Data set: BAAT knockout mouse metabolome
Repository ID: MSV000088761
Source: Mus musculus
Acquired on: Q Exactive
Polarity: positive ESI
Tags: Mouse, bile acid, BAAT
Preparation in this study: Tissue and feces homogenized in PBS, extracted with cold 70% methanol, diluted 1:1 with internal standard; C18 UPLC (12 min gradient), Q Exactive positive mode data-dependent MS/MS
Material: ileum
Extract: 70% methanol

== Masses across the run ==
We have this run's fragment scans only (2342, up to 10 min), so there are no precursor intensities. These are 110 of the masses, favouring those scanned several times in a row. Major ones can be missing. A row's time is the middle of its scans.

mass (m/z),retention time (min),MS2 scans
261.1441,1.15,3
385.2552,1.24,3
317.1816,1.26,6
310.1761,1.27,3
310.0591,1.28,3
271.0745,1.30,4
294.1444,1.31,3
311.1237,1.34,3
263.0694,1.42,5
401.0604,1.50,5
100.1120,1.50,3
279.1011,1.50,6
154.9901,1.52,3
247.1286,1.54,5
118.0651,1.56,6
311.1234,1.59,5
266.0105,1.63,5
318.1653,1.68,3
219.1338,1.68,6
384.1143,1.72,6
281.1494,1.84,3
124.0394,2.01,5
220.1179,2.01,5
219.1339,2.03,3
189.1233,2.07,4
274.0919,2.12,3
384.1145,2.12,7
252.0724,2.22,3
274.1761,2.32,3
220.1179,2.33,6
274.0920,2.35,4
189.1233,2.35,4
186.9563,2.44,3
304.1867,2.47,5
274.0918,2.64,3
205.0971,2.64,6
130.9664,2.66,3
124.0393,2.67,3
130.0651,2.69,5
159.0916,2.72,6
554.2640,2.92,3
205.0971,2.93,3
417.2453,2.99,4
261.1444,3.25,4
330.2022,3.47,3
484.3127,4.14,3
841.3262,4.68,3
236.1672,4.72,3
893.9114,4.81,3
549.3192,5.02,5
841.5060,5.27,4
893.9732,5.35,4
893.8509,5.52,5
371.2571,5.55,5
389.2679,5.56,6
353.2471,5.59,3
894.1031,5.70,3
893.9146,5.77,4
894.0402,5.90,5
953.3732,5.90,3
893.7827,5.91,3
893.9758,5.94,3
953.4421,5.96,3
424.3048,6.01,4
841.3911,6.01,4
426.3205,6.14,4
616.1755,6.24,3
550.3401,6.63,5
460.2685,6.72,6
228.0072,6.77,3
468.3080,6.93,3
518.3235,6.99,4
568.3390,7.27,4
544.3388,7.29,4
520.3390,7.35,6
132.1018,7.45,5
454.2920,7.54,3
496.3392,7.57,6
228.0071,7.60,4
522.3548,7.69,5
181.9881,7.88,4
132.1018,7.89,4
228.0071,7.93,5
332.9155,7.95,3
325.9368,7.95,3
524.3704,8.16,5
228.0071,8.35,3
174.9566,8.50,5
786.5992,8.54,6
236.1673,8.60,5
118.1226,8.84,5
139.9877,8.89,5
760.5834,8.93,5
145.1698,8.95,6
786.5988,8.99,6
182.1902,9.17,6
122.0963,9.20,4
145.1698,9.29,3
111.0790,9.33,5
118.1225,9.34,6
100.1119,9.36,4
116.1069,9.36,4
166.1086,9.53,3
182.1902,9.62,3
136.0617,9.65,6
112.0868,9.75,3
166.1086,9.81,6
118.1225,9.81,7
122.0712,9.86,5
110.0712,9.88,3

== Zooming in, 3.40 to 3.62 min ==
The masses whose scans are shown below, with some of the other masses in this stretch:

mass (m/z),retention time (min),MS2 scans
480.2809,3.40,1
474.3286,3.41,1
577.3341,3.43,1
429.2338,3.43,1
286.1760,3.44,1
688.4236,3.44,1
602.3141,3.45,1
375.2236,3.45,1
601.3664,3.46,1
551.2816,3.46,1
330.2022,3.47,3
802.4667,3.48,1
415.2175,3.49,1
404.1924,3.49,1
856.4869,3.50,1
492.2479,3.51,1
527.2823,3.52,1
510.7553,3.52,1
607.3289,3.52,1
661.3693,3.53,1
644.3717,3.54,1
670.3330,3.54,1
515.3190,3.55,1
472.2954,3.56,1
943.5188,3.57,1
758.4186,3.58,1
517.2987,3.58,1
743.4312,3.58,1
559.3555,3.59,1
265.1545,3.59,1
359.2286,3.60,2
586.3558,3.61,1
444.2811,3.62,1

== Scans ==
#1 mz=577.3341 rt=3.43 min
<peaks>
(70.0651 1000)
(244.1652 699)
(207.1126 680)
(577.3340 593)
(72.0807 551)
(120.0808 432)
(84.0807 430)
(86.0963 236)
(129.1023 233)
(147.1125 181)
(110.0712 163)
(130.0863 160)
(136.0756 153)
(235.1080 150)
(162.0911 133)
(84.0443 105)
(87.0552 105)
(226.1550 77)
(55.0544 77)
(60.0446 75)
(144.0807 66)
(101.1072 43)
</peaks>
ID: Small ions: 147.1125 C6H15N2O2+, 144.0807 C10H10N+, 136.0756 C8H10NO+, 130.0863 C6H12NO2+, 129.1023 C6H13N2O+, 120.0808 C8H10N+, 110.0712 C5H8N3+, 87.0552 C3H7N2O+, 86.0963 C5H12N+, 84.0807 C5H10N+, 84.0443 C4H6NO+, 72.0807 C4H10N+, 70.0651 C4H8N+, 60.0446 C2H6NO+, 55.0544 C4H7+. Formula candidates: C28H45N6O7+, score 0.16.

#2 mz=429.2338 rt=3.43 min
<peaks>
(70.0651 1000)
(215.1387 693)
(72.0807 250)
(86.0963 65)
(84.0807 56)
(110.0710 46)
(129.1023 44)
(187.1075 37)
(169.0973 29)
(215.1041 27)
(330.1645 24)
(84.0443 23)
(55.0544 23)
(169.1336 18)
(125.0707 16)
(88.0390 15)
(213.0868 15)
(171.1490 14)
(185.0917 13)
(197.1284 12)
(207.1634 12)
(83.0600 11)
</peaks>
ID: Likely formula C19H32N4O7 ([M+H]+, ion C19H33N4O7+). Estimated probability 0.99. Class: Polypeptides.
Fragment ions:
m/z 70.0651 C4H8N+
m/z 72.0807 C4H10N+
m/z 84.0807 C5H10N+
m/z 86.0963 C5H12N+
m/z 110.0710 C5H8N3+
m/z 129.1023 C6H13N2O+
m/z 215.1387 C10H19N2O3+
Structure candidates for C19H32N4O7 [M+H]+, most likely first:
CC(C)C(N)C(=O)NC(CC(=O)O)C(=O)N1CCCC1C(=O)NC(C(=O)O)C(C)C (in silico) (22%)
something else (78%)

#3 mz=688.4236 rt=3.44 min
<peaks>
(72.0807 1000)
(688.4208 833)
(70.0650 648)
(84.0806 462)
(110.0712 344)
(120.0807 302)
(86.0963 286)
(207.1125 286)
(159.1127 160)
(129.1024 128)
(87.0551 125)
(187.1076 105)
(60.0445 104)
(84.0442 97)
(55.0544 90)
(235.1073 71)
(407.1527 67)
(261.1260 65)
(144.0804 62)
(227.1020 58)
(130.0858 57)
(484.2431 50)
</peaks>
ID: Ion formula probably C31H58N7O10+. Estimated probability 0.67.
Fragment ions:
m/z 55.0544 C4H7+
m/z 60.0445 C2H6NO+
m/z 70.0650 C4H8N+
m/z 72.0807 C4H10N+
m/z 84.0442 C4H6NO+
m/z 84.0806 C5H10N+
m/z 86.0963 C5H12N+
m/z 87.0551 C3H7N2O+
m/z 110.0712 C5H8N3+
m/z 120.0807 C8H10N+
m/z 129.1024 C6H13N2O+
m/z 130.0858 C6H12NO2+
m/z 144.0804 C10H10N+
m/z 159.1127 C7H15N2O2+
m/z 187.1076 C8H15N2O3+
m/z 207.1125 C11H15N2O2+
m/z 227.1020 C10H15N2O4+
m/z 235.1073 C12H15N2O3+
m/z 407.1527 C13H23N6O9+
m/z 688.4208 C31H58N7O10+ (precursor)

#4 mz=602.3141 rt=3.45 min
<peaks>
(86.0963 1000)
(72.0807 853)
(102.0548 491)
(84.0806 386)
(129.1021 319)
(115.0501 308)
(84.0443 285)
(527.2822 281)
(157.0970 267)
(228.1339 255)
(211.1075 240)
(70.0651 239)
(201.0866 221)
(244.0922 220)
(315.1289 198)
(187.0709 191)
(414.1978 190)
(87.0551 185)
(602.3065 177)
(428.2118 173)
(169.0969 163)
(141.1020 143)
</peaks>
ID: Likely formula C25H43N7O10 ([M+H]+, ion C25H44N7O10+). Estimated probability 0.97. Class: Polypeptides.
Fragment ions:
m/z 70.0651 C4H8N+
m/z 72.0807 C4H10N+
m/z 84.0443 C4H6NO+
m/z 84.0806 C5H10N+
m/z 86.0963 C5H12N+
m/z 87.0551 C3H7N2O+
m/z 102.0548 C4H8NO2+
m/z 115.0501 C4H7N2O2+
m/z 129.1021 C6H13N2O+
m/z 141.1020 C7H13N2O+
m/z 157.0970 C7H13N2O2+
m/z 169.0969 C8H13N2O2+
m/z 187.0709 C7H11N2O4+
m/z 201.0866 C8H13N2O4+
m/z 211.1075 C10H15N2O3+
m/z 228.1339 C10H18N3O3+
m/z 244.0922 C9H14N3O5+
m/z 414.1978 C17H28N5O7+
m/z 428.2118 C18H30N5O7+
m/z 527.2822 C23H39N6O8+

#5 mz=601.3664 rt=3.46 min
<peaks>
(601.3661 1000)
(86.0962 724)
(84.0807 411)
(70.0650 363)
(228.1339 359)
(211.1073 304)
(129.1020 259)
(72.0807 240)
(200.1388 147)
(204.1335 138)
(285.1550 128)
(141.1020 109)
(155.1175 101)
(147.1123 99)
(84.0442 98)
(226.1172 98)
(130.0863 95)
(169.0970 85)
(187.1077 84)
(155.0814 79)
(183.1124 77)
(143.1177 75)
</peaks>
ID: Likely formula C26H48N8O8 ([M+H]+, ion C26H49N8O8+). Estimated probability 0.85.
Fragment ions:
m/z 70.0650 C4H8N+
m/z 72.0807 C4H10N+
m/z 84.0442 C4H6NO+
m/z 84.0807 C5H10N+
m/z 86.0962 C5H12N+
m/z 129.1020 C6H13N2O+
m/z 130.0863 C6H12NO2+
m/z 141.1020 C7H13N2O+
m/z 143.1177 C7H15N2O+
m/z 147.1123 C6H15N2O2+
m/z 155.0814 C7H11N2O2+
m/z 155.1175 C8H15N2O+
m/z 169.0970 C8H13N2O2+
m/z 183.1124 C9H15N2O2+
m/z 187.1077 C8H15N2O3+
m/z 200.1388 C9H18N3O2+
m/z 204.1335 C8H18N3O3+
m/z 211.1073 C10H15N2O3+
m/z 226.1172 C8H14N6O2+•
m/z 228.1339 C10H18N3O3+
m/z 601.3661 C26H49N8O8+ (precursor)

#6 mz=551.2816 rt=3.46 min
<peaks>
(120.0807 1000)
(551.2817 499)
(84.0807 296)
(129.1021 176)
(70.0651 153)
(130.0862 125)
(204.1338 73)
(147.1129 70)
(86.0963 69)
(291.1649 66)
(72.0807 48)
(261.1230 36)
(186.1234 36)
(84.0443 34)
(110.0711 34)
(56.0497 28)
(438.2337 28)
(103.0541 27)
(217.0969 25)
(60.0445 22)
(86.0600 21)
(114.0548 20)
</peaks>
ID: Composition C25H39N6O8+; not identified further. Estimated probability 0.99. Class: Polypeptides.
Fragment ions:
m/z 70.0651 C4H8N+
m/z 72.0807 C4H10N+
m/z 84.0807 C5H10N+
m/z 86.0963 C5H12N+
m/z 120.0807 C8H10N+
m/z 129.1021 C6H13N2O+
m/z 130.0862 C6H12NO2+
m/z 147.1129 C6H15N2O2+
m/z 204.1338 C8H18N3O3+
m/z 291.1649 C11H23N4O5+
m/z 551.2817 C25H39N6O8+ (precursor)

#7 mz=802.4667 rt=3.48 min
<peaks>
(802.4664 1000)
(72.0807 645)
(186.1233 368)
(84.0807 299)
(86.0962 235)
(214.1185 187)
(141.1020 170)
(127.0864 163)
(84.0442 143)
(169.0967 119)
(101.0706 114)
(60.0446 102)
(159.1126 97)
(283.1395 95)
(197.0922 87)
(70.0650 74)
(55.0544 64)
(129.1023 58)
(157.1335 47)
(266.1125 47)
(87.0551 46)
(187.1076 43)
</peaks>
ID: Small ions: 159.1126 C7H15N2O2+, 157.1335 C8H17N2O+, 141.1020 C7H13N2O+, 129.1023 C6H13N2O+, 127.0864 C6H11N2O+, 101.0706 C4H9N2O+, 87.0551 C3H7N2O+, 86.0962 C5H12N+, 84.0807 C5H10N+, 84.0442 C4H6NO+, 72.0807 C4H10N+, 70.0650 C4H8N+, 60.0446 C2H6NO+, 55.0544 C4H7+.

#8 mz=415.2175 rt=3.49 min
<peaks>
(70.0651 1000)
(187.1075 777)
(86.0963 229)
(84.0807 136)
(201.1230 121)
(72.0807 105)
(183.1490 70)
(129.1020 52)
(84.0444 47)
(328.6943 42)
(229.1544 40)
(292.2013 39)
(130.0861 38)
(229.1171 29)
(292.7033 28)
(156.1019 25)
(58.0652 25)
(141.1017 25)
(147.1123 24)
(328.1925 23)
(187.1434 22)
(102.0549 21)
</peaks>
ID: Likely formula C18H30N4O7 ([M+H]+, ion C18H31N4O7+). Estimated probability 0.97.
Fragment ions:
m/z 70.0651 C4H8N+
m/z 72.0807 C4H10N+
m/z 84.0444 C4H6NO+
m/z 84.0807 C5H10N+
m/z 86.0963 C5H12N+
m/z 129.1020 C6H13N2O+
m/z 183.1490 C10H19N2O+
m/z 187.1075 C8H15N2O3+
m/z 201.1230 C9H17N2O3+
m/z 229.1544 C11H21N2O3+

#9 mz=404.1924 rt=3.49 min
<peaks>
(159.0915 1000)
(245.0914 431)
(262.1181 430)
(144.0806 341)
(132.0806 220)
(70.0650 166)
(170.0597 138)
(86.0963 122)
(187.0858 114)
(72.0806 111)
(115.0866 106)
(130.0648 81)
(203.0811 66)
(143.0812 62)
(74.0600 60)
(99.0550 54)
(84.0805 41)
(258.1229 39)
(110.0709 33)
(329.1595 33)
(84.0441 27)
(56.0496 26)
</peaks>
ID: Likely formula C19H25N5O5 ([M+H]+, ion C19H26N5O5+). Estimated probability 0.97. Class: Polypeptides.
Fragment ions:
m/z 70.0650 C4H8N+
m/z 72.0806 C4H10N+
m/z 74.0600 C3H8NO+
m/z 84.0805 C5H10N+
m/z 86.0963 C5H12N+
m/z 99.0550 C4H7N2O+
m/z 115.0866 C5H11N2O+
m/z 130.0648 C9H8N+
m/z 132.0806 C9H10N+
m/z 143.0812 C6H11N2O2+
m/z 144.0806 C10H10N+
m/z 159.0915 C10H11N2+
m/z 170.0597 C11H8NO+
m/z 187.0858 C11H11N2O+
m/z 203.0811 C11H11N2O2+
m/z 245.0914 C13H13N2O3+
m/z 262.1181 C13H16N3O3+
Structure candidates for C19H25N5O5 [M+H]+, most likely first:
CC(N)C(=O)NC(C)C(=O)NC(Cc1c[nH]c2ccccc12)C(=O)NCC(=O)O (in silico) (22%)
something else (78%)

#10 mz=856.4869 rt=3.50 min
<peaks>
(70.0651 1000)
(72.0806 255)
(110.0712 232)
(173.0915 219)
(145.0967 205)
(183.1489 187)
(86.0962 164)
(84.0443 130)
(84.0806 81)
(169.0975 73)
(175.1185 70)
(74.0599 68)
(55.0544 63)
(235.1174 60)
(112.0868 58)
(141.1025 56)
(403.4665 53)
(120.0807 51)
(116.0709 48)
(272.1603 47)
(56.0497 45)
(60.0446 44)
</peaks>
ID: Small ions: 173.0915 C7H13N2O3+, 145.0967 C6H13N2O2+, 141.1025 C7H13N2O+, 120.0807 C8H10N+, 112.0868 C5H10N3+, 110.0712 C5H8N3+, 86.0962 C5H12N+, 84.0806 C5H10N+, 84.0443 C4H6NO+, 74.0599 C3H8NO+, 72.0806 C4H10N+, 70.0651 C4H8N+, 55.0544 C4H7+.

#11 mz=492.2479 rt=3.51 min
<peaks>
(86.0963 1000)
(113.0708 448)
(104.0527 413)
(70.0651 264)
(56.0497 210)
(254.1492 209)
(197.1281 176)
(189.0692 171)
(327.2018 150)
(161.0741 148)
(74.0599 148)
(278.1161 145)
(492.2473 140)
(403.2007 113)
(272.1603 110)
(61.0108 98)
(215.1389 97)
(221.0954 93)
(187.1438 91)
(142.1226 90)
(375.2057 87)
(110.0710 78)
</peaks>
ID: Ion formula probably C20H38N5O7S+. Estimated probability 0.69.
Fragment ions:
m/z 56.0497 C3H6N+
m/z 61.0108 C2H5S+
m/z 70.0651 C4H8N+
m/z 74.0599 C3H8NO+
m/z 86.0963 C5H12N+
m/z 104.0527 C4H10NS+
m/z 110.0710 C5H8N3+
m/z 113.0708 C5H9N2O+
m/z 142.1226 C8H16NO+
m/z 161.0741 C6H13N2OS+
m/z 187.1438 C9H19N2O2+
m/z 197.1281 C10H17N2O2+
m/z 215.1389 C10H19N2O3+
m/z 254.1492 C12H20N3O3+
m/z 272.1603 C12H22N3O4+
m/z 278.1161 C10H20N3O4S+
m/z 327.2018 C15H27N4O4+
m/z 375.2057 C16H31N4O4S+
m/z 403.2007 C17H31N4O5S+
m/z 492.2473 C20H38N5O7S+ (precursor)

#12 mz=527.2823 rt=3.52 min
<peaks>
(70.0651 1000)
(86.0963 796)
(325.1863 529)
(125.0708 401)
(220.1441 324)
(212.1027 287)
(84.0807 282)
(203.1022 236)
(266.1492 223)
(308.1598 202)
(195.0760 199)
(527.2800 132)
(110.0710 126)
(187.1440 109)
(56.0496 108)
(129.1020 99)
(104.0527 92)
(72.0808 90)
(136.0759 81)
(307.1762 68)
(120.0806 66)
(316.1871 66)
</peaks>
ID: Ion formula probably C23H39N6O8+. This scan alone may not settle the call. Estimated probability 0.76.
Fragment ions:
m/z 56.0496 C3H6N+
m/z 70.0651 C4H8N+
m/z 72.0808 C4H10N+
m/z 84.0807 C5H10N+
m/z 86.0963 C5H12N+
m/z 110.0710 C5H8N3+
m/z 120.0806 C8H10N+
m/z 125.0708 C6H9N2O+
m/z 129.1020 C6H13N2O+
m/z 136.0759 C8H10NO+
m/z 187.1440 C9H19N2O2+
m/z 195.0760 C9H11N2O3+
m/z 203.1022 C8H15N2O4+
m/z 212.1027 C9H14N3O3+
m/z 220.1441 C12H18N3O+
m/z 266.1492 C13H20N3O3+
m/z 307.1762 C15H23N4O3+
m/z 308.1598 C15H22N3O4+
m/z 316.1871 C14H26N3O5+
m/z 527.2800 C23H39N6O8+ (precursor)

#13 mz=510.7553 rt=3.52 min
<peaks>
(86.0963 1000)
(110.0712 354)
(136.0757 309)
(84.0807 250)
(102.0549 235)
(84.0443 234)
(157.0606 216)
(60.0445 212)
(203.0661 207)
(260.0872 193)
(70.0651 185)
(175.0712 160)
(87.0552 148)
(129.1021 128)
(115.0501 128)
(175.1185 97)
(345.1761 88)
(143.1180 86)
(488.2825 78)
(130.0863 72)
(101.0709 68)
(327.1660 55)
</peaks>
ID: Small ions: 157.0606 C6H9N2O3+, 143.1180 C7H15N2O+, 136.0757 C8H10NO+, 130.0863 C6H12NO2+, 129.1021 C6H13N2O+, 115.0501 C4H7N2O2+, 110.0712 C5H8N3+, 102.0549 C4H8NO2+, 101.0709 C4H9N2O+, 87.0552 C3H7N2O+, 86.0963 C5H12N+, 84.0807 C5H10N+, 84.0443 C4H6NO+, 70.0651 C4H8N+, 60.0445 C2H6NO+.

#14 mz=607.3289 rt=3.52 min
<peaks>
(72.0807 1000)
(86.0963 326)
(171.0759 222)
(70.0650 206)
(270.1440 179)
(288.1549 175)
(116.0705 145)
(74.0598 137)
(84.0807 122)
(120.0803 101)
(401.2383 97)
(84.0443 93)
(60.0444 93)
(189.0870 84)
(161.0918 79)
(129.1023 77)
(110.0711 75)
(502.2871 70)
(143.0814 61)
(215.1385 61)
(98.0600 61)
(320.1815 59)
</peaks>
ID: Likely formula C25H46N6O11 ([M+H]+, ion C25H47N6O11+). Estimated probability 0.87.
Fragment ions:
m/z 60.0444 C2H6NO+
m/z 70.0650 C4H8N+
m/z 72.0807 C4H10N+
m/z 74.0598 C3H8NO+
m/z 84.0443 C4H6NO+
m/z 84.0807 C5H10N+
m/z 86.0963 C5H12N+
m/z 98.0600 C5H8NO+
m/z 110.0711 C5H8N3+
m/z 116.0705 C5H10NO2+
m/z 120.0803 C8H10N+
m/z 129.1023 C6H13N2O+
m/z 143.0814 C6H11N2O2+
m/z 161.0918 C6H13N2O3+
m/z 171.0759 C7H11N2O3+
m/z 189.0870 C7H13N2O4+
m/z 215.1385 C10H19N2O3+
m/z 270.1440 C12H20N3O4+
m/z 288.1549 C12H22N3O5+
m/z 320.1815 C13H26N3O6+
m/z 502.2871 C22H40N5O8+

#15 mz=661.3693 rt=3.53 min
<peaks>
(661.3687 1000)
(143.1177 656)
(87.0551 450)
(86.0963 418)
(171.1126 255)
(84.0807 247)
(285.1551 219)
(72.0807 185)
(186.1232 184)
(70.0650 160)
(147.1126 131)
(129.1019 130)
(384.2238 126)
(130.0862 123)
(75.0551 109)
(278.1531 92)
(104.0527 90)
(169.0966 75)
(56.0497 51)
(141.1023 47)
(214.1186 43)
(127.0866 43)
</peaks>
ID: Likely formula C28H52N8O8S ([M+H]+, ion C28H53N8O8S+). Estimated probability 0.91. Class: Carboxylic acids and derivatives.
Fragment ions:
m/z 56.0497 C3H6N+
m/z 70.0650 C4H8N+
m/z 72.0807 C4H10N+
m/z 75.0551 C2H7N2O+
m/z 84.0807 C5H10N+
m/z 86.0963 C5H12N+
m/z 87.0551 C3H7N2O+
m/z 104.0527 C4H10NS+
m/z 127.0866 C6H11N2O+
m/z 129.1019 C6H13N2O+
m/z 130.0862 C6H12NO2+
m/z 141.1023 C7H13N2O+
m/z 143.1177 C7H15N2O+
m/z 147.1126 C6H15N2O2+
m/z 169.0966 C8H13N2O2+
m/z 171.1126 C8H15N2O2+
m/z 186.1232 C8H16N3O2+
m/z 214.1186 C9H16N3O3+
m/z 384.2238 C17H30N5O5+
m/z 661.3687 C28H53N8O8S+ (precursor)

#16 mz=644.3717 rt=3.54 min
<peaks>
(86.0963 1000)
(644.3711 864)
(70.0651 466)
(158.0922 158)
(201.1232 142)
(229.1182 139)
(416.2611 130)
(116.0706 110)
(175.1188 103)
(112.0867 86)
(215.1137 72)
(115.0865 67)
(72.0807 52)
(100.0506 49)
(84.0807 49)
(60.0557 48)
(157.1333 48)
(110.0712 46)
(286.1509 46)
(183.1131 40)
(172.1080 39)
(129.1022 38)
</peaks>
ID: Likely formula C27H49N9O9 ([M+H]+, ion C27H50N9O9+). Estimated probability 0.99.
Fragment ions:
m/z 70.0651 C4H8N+
m/z 72.0807 C4H10N+
m/z 84.0807 C5H10N+
m/z 86.0963 C5H12N+
m/z 100.0506 C3H6N3O+
m/z 110.0712 C5H8N3+
m/z 112.0867 C5H10N3+
m/z 115.0865 C5H11N2O+
m/z 116.0706 C5H10NO2+
m/z 157.1333 C8H17N2O+
m/z 158.0922 C6H12N3O2+
m/z 175.1188 C6H15N4O2+
m/z 183.1131 C9H15N2O2+
m/z 201.1232 C9H17N2O3+
m/z 215.1137 C8H15N4O3+
m/z 229.1182 C10H17N2O4+
m/z 644.3711 C27H50N9O9+ (precursor)

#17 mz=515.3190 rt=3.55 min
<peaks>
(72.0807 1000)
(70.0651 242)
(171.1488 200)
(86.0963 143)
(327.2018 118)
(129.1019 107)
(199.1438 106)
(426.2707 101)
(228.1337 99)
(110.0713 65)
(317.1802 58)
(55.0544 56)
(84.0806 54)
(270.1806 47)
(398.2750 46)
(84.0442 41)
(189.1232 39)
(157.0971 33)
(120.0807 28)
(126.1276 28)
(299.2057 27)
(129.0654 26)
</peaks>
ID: Likely formula C23H42N6O7 ([M+H]+, ion C23H43N6O7+). Estimated probability 0.81. Class: Carboxylic acids and derivatives.
Fragment ions:
m/z 55.0544 C4H7+
m/z 70.0651 C4H8N+
m/z 72.0807 C4H10N+
m/z 84.0442 C4H6NO+
m/z 84.0806 C5H10N+
m/z 86.0963 C5H12N+
m/z 110.0713 C5H8N3+
m/z 129.1019 C6H13N2O+
m/z 171.1488 C9H19N2O+
m/z 199.1438 C10H19N2O2+
m/z 228.1337 C10H18N3O3+
m/z 270.1806 C13H24N3O3+
m/z 327.2018 C15H27N4O4+
m/z 398.2750 C19H36N5O4+
m/z 426.2707 C20H36N5O5+
Structure candidates for C23H42N6O7 [M+H]+, most likely first:
CC(NC(=O)C(NC(=O)C(C)NC(=O)CNC(=O)C(NC(=O)C(N)C(C)C)C(C)C)C(C)C)C(=O)O (in silico) (13%)
something else (87%)

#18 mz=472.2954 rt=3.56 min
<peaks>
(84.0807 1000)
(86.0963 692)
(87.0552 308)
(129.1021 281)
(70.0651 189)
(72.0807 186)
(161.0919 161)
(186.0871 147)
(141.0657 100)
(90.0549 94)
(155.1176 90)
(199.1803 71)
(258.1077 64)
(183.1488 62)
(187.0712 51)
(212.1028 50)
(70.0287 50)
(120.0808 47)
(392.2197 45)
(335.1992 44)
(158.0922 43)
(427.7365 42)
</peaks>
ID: Small ions: 161.0919 C6H13N2O3+, 155.1176 C8H15N2O+, 141.0657 C6H9N2O2+, 129.1021 C6H13N2O+, 90.0549 C3H8NO2+, 87.0552 C3H7N2O+, 86.0963 C5H12N+, 84.0807 C5H10N+, 72.0807 C4H10N+, 70.0651 C4H8N+.

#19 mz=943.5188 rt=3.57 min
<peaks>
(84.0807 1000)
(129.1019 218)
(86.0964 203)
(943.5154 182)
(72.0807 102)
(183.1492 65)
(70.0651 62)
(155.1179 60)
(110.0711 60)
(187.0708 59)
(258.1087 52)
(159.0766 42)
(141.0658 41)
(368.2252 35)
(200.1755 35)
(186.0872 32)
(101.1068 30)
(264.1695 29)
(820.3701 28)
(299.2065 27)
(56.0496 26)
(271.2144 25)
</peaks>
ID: Small ions: 155.1179 C8H15N2O+, 129.1019 C6H13N2O+, 110.0711 C5H8N3+, 86.0964 C5H12N+, 84.0807 C5H10N+, 72.0807 C4H10N+, 70.0651 C4H8N+.

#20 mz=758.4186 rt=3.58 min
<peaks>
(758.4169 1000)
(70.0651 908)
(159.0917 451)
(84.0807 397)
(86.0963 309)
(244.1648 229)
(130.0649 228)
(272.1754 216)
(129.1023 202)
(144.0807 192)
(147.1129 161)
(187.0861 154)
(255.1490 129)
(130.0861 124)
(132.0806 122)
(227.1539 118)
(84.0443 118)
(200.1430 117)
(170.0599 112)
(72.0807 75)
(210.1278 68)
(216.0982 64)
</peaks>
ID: Likely formula C36H55N9O9 ([M+H]+, ion C36H56N9O9+). Estimated probability 0.95.
Fragment ions:
m/z 70.0651 C4H8N+
m/z 72.0807 C4H10N+
m/z 84.0443 C4H6NO+
m/z 84.0807 C5H10N+
m/z 86.0963 C5H12N+
m/z 129.1023 C6H13N2O+
m/z 130.0649 C9H8N+
m/z 130.0861 C6H12NO2+
m/z 132.0806 C9H10N+
m/z 144.0807 C10H10N+
m/z 147.1129 C6H15N2O2+
m/z 159.0917 C10H11N2+
m/z 170.0599 C11H8NO+
m/z 187.0861 C11H11N2O+
m/z 200.1430 C14H18N+
m/z 210.1278 C15H16N+
m/z 227.1539 C15H19N2+
m/z 244.1648 C11H22N3O3+
m/z 255.1490 C16H19N2O+
m/z 272.1754 C16H22N3O+
m/z 758.4169 C36H56N9O9+ (precursor)

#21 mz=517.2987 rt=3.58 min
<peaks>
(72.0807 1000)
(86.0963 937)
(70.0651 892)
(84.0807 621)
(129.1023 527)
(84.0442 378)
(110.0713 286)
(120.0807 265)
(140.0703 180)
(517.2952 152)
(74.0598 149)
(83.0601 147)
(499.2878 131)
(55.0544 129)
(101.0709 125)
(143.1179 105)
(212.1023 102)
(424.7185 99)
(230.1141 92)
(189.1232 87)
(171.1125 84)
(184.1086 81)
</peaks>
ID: Likely formula C22H40N6O8 ([M+H]+, ion C22H41N6O8+). This scan alone may not settle the call. Estimated probability 0.72.
Fragment ions:
m/z 55.0544 C4H7+
m/z 70.0651 C4H8N+
m/z 72.0807 C4H10N+
m/z 74.0598 C3H8NO+
m/z 83.0601 C4H7N2+
m/z 84.0442 C4H6NO+
m/z 84.0807 C5H10N+
m/z 86.0963 C5H12N+
m/z 101.0709 C4H9N2O+
m/z 110.0713 C5H8N3+
m/z 120.0807 C8H10N+
m/z 129.1023 C6H13N2O+
m/z 140.0703 C7H10NO2+
m/z 143.1179 C7H15N2O+
m/z 171.1125 C8H15N2O2+
m/z 184.1086 C8H14N3O2+
m/z 189.1232 C8H17N2O3+
m/z 212.1023 C9H14N3O3+
m/z 230.1141 C9H16N3O4+
m/z 499.2878 C22H39N6O7+
m/z 517.2952 C22H41N6O8+ (precursor)

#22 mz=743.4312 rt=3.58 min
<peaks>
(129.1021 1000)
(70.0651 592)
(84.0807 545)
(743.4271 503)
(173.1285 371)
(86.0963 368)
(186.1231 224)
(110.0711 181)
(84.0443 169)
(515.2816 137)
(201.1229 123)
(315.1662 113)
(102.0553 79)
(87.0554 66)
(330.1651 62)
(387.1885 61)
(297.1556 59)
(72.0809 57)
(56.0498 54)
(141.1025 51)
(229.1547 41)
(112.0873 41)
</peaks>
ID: Small ions: 173.1285 C8H17N2O2+, 141.1025 C7H13N2O+, 129.1021 C6H13N2O+, 110.0711 C5H8N3+, 102.0553 C4H8NO2+, 87.0554 C3H7N2O+, 86.0963 C5H12N+, 84.0807 C5H10N+, 84.0443 C4H6NO+, 72.0809 C4H10N+, 70.0651 C4H8N+, 56.0498 C3H6N+.

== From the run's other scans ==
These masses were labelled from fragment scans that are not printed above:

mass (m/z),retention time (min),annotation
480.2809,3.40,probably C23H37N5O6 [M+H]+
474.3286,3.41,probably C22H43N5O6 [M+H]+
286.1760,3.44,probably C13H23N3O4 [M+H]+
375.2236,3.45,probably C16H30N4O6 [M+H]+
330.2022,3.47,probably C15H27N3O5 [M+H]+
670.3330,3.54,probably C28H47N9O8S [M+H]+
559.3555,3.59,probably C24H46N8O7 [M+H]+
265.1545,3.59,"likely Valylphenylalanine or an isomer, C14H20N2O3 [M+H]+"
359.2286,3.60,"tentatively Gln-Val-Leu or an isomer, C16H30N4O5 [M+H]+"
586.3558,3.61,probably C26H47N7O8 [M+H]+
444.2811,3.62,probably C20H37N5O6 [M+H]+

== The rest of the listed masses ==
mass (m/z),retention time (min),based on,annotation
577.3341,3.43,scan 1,unknown
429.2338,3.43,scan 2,probably C19H32N4O7 [M+H]+
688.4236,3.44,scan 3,tentatively C31H58N7O10+
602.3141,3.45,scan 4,probably C25H43N7O10 [M+H]+
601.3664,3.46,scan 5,probably C26H48N8O8 [M+H]+
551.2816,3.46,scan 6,C25H39N6O8+
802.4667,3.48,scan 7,unknown
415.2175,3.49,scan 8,probably C18H30N4O7 [M+H]+
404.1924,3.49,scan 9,probably C19H25N5O5 [M+H]+
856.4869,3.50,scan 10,unknown
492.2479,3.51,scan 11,tentatively C20H38N5O7S+
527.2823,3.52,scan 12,tentatively C23H39N6O8+
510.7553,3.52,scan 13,unknown
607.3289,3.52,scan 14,probably C25H46N6O11 [M+H]+
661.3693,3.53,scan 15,probably C28H52N8O8S [M+H]+
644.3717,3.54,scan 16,probably C27H49N9O9 [M+H]+
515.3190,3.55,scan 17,probably C23H42N6O7 [M+H]+
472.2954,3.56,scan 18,unknown
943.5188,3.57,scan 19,unknown
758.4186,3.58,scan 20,probably C36H55N9O9 [M+H]+
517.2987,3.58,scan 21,probably C22H40N6O8 [M+H]+
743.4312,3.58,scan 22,unknown